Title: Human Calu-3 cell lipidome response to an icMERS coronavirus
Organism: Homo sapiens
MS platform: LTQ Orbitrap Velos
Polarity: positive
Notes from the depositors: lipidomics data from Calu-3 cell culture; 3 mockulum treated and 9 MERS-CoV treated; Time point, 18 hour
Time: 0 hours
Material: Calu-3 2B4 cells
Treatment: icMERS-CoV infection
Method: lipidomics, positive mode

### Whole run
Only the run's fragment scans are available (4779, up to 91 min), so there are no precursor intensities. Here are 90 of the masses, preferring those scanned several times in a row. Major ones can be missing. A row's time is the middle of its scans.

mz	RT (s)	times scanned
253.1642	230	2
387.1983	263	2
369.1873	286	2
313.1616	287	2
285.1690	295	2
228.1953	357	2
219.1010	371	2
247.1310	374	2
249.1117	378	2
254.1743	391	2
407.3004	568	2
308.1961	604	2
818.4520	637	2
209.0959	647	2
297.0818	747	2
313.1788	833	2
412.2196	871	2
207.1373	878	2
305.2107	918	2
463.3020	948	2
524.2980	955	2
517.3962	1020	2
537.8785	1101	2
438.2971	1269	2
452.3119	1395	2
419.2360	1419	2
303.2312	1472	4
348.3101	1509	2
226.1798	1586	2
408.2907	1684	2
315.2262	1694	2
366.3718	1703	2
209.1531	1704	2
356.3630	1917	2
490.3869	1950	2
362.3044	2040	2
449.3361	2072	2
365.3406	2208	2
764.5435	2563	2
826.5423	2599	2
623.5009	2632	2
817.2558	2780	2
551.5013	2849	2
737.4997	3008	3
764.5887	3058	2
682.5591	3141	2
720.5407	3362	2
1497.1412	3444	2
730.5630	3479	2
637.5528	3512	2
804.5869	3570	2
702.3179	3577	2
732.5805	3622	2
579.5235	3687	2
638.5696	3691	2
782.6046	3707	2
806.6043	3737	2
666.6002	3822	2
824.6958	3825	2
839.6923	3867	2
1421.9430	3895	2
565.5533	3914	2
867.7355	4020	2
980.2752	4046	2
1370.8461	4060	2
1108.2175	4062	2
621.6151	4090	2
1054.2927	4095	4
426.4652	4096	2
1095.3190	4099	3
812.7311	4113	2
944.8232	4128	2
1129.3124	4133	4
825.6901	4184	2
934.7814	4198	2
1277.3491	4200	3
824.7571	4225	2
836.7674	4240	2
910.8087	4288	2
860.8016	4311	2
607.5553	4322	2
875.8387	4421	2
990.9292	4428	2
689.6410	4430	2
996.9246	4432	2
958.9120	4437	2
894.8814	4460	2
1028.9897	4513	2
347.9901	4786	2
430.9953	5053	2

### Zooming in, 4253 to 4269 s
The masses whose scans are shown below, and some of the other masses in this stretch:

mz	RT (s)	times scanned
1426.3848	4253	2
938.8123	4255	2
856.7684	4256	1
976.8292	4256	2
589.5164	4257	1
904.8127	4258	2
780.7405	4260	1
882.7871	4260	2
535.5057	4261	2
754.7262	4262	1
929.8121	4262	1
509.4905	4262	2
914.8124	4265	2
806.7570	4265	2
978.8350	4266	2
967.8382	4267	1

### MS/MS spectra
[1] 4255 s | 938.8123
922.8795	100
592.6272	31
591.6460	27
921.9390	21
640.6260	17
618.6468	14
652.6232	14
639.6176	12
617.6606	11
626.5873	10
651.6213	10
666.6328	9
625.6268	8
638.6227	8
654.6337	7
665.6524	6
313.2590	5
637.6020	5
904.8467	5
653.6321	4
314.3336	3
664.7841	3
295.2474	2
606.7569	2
The ion is C60H108NO6+. A better scan would help confirm this.

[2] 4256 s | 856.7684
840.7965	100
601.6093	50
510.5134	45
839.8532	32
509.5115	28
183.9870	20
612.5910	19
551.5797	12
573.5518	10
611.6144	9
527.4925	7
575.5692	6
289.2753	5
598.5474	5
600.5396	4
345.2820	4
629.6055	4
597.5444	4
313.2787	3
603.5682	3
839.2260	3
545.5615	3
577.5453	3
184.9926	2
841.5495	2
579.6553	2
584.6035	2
Best ion formula, uncertain: C55H102NO5+. A better scan would help confirm this.

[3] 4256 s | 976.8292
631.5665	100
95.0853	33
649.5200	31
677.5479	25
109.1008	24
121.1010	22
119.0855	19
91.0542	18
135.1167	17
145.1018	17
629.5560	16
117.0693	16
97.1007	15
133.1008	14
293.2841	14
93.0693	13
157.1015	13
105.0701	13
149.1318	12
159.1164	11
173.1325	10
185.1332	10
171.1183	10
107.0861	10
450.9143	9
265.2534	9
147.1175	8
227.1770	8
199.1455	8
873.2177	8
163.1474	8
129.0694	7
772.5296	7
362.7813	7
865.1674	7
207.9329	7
Level 3: TG 60:8 | C63H106O6 | [M+NH4]+. Only the total of carbons and double bonds is known.
Annotated peaks:
- 91.0542 = C7H7+
- 93.0693 = C7H9+
- 95.0853 = C7H11+
- 97.1007 = C7H13+
- 105.0701 = C8H9+
- 107.0861 = C8H11+
- 109.1008 = C8H13+
- 117.0693 = C9H9+
- 119.0855 = C9H11+
- 121.1010 = C9H13+
- 129.0694 = C10H9+
- 133.1008 = C10H13+
- 135.1167 = C10H15+
- 145.1018 = C11H13+
- 147.1175 = C11H15+
- 149.1318 = C11H17+
- 157.1015 = C12H13+
- 159.1164 = C12H15+
- 163.1474 = C12H19+
- 173.1325 = C13H17+
- 185.1332 = C14H17+
- 265.2534 = C18H33O+
- 293.2841 = C20H37O+
- 629.5560 = C44H71NO+•
- 631.5665 = C41H75O4+
- 649.5200 = C43H69O4+
- 677.5479 = C45H73O4+

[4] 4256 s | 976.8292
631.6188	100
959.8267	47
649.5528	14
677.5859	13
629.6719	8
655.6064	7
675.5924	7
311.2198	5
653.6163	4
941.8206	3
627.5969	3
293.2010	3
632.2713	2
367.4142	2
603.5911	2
Best ion formula, uncertain: C63H110NO6+.
Annotated peaks:
- 631.6188 = C46H79+
- 649.5528 = C44H73O3+
- 675.5924 = C43H79O5+
- 677.5859 = C46H77O3+
- 959.8267 = C63H109NO5+•

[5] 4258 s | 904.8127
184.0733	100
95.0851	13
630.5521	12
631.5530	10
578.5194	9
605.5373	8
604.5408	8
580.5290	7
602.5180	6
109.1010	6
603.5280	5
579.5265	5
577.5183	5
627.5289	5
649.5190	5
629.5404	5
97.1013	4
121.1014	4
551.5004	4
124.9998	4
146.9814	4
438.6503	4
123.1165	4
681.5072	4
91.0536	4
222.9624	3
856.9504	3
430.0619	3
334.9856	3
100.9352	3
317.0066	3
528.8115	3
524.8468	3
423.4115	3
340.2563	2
Fragments with one fitting formula: 109.1010 C8H13+, 95.0851 C7H11+.

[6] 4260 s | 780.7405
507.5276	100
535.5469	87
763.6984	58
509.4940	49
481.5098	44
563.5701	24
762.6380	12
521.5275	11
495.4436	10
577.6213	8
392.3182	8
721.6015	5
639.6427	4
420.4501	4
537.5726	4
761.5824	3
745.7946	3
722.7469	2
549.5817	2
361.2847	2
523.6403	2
Best ion formula, uncertain: C49H98NO5+.

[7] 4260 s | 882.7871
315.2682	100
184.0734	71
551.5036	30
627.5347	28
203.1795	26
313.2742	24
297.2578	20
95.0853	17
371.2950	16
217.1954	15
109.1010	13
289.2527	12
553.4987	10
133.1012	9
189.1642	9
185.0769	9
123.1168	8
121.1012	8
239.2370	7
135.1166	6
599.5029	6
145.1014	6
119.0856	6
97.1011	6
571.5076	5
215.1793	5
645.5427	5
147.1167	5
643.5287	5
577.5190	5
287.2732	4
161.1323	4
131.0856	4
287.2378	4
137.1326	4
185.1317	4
Fragments with one fitting formula: 145.1014 C11H13+, 135.1166 C10H15+, 133.1012 C10H13+, 123.1168 C9H15+, 121.1012 C9H13+, 119.0856 C9H11+, 109.1010 C8H13+, 97.1011 C7H13+, 95.0853 C7H11+.

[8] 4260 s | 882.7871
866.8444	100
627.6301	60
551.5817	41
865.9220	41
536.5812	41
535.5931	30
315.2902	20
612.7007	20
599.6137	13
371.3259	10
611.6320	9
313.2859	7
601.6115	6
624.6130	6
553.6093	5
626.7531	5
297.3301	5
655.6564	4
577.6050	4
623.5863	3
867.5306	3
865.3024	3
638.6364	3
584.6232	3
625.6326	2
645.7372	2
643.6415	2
Best ion formula, uncertain: C57H104NO5+. A better scan would help confirm this.

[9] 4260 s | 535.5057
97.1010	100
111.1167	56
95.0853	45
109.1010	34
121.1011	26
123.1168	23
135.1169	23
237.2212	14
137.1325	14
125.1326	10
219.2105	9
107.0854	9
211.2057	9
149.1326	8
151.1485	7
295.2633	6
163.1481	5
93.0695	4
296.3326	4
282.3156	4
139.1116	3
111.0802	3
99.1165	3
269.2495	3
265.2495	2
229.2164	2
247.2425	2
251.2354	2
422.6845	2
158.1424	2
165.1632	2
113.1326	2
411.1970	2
Best ion formula, uncertain: C35H67O3+.
Annotated peaks:
- 93.0695 = C7H9+
- 95.0853 = C7H11+
- 97.1010 = C7H13+
- 107.0854 = C8H11+
- 109.1010 = C8H13+
- 111.1167 = C8H15+
- 121.1011 = C9H13+
- 123.1168 = C9H15+
- 125.1326 = C9H17+
- 135.1169 = C10H15+
- 137.1325 = C10H17+
- 149.1326 = C11H17+
- 151.1485 = C11H19+
- 163.1481 = C12H19+
- 211.2057 = C14H27O+
- 219.2105 = C16H27+
- 237.2212 = C16H29O+
- 295.2633 = C19H35O2+

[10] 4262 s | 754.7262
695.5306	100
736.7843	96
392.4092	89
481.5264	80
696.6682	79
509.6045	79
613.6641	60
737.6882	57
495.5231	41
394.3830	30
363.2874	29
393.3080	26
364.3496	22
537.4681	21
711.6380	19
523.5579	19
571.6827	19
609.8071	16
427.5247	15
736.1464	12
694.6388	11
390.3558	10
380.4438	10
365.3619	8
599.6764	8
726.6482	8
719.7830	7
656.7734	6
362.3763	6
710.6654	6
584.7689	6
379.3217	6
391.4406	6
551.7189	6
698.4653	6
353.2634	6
Best ion formula, uncertain: C47H96NO5+. A better scan would help confirm this.

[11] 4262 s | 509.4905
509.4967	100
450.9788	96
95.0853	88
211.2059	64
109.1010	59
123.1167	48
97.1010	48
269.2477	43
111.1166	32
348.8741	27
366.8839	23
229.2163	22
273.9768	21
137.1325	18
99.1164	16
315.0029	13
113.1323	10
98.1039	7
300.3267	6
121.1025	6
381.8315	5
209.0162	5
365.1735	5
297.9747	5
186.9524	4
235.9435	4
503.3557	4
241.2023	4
Fragments with one fitting formula: 137.1325 C10H17+, 123.1167 C9H15+, 113.1323 C8H17+, 111.1166 C8H15+, 109.1010 C8H13+, 99.1164 C7H15+, 97.1010 C7H13+, 95.0853 C7H11+.

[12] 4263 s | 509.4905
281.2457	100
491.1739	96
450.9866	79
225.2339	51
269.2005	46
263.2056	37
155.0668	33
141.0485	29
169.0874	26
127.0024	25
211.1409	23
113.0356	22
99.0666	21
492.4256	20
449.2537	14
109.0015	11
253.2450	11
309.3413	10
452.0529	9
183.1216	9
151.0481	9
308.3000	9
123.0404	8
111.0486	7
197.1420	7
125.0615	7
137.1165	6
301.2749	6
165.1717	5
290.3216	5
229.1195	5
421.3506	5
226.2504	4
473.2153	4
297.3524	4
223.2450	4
Fragments with one fitting formula: 127.0024 C5H3O4+, 99.0666 C3H7N4+.

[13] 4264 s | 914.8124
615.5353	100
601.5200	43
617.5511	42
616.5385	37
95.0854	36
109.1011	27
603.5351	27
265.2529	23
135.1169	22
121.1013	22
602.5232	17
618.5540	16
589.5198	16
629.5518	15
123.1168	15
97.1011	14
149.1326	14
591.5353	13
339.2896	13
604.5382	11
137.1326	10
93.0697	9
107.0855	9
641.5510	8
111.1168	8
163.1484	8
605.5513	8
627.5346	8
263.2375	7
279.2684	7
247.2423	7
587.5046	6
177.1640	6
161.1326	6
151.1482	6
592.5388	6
Level 3: TG 55:4 | C58H104O6 | [M+NH4]+. Sum composition; the individual chains are not resolved.
Annotated peaks:
- 93.0697 = C7H9+
- 95.0854 = C7H11+
- 97.1011 = C7H13+
- 107.0855 = C8H11+
- 109.1011 = C8H13+
- 111.1168 = C8H15+
- 121.1013 = C9H13+
- 123.1168 = C9H15+
- 135.1169 = C10H15+
- 137.1326 = C10H17+
- 149.1326 = C11H17+
- 151.1482 = C11H19+
- 161.1326 = C12H17+
- 163.1484 = C12H19+
- 177.1640 = C13H21+
- 247.2423 = C18H31+
- 263.2375 = C18H31O+
- 265.2529 = C18H33O+
- 279.2684 = C19H35O+
- 339.2896 = C21H39O3+
- 587.5046 = C38H67O4+
- 589.5198 = C38H69O4+
- 591.5353 = C38H71O4+
- 601.5200 = C39H69O4+
- 603.5351 = C39H71O4+
- 605.5513 = C39H73O4+
- 615.5353 = C40H71O4+
- 617.5511 = C40H73O4+
- 627.5346 = C41H71O4+
- 629.5518 = C41H73O4+
- 641.5510 = C42H73O4+

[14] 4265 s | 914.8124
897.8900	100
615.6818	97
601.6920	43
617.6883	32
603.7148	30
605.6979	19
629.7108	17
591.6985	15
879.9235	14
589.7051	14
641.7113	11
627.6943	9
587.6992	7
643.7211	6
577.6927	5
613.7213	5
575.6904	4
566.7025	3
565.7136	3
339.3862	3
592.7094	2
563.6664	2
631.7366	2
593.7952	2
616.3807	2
Best ion formula, uncertain: C58H108NO6+.

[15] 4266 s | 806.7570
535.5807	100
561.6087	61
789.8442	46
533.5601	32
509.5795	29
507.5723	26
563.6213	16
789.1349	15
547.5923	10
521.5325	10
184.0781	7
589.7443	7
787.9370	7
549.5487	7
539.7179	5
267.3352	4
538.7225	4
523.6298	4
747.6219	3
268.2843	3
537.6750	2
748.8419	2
Best ion formula, uncertain: C51H100NO5+.

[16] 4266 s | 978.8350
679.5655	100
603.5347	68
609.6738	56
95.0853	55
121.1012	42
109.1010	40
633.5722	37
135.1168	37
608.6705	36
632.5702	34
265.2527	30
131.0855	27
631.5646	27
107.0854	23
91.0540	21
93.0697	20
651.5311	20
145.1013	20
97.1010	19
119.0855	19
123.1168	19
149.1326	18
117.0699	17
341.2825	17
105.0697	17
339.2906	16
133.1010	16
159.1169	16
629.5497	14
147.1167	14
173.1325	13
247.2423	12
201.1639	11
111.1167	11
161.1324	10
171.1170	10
Best ion formula, uncertain: C63H110NO6+. The selected precursor is its M+2 isotope peak.

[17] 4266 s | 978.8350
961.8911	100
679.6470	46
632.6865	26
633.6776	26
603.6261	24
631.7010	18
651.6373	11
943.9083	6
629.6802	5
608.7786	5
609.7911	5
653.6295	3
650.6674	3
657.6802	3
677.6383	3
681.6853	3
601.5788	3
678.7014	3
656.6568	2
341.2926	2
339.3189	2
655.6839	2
Best ion formula, uncertain: C63H110NO6+. The selected precursor is its M+2 isotope peak.

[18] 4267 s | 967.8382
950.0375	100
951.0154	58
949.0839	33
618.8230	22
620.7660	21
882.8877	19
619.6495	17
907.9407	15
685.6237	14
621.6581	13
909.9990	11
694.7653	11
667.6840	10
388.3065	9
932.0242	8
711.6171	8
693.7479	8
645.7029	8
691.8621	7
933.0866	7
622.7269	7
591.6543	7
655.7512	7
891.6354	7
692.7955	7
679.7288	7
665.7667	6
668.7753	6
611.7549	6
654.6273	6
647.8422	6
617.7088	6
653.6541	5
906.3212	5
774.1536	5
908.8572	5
Best ion formula, uncertain: C61H111N2O6+. This ion alone may not settle the call.

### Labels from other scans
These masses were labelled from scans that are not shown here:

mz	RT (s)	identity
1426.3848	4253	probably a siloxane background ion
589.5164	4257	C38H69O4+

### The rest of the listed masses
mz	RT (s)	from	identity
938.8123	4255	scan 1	probably C60H108NO6+
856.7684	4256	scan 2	tentatively C55H102NO5+
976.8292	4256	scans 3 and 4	TG 60:8, C63H106O6 [M+NH4]+
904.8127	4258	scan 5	unlabelled
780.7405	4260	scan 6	tentatively C49H98NO5+
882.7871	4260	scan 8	tentatively C57H104NO5+
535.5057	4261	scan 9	tentatively C35H67O3+
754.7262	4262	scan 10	tentatively C47H96NO5+
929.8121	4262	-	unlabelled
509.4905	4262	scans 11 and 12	unlabelled
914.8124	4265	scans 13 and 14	TG 55:4, C58H104O6 [M+NH4]+
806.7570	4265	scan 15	tentatively C51H100NO5+
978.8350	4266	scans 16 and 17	perhaps an isotope peak of C63H110NO6+
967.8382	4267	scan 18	tentatively C61H111N2O6+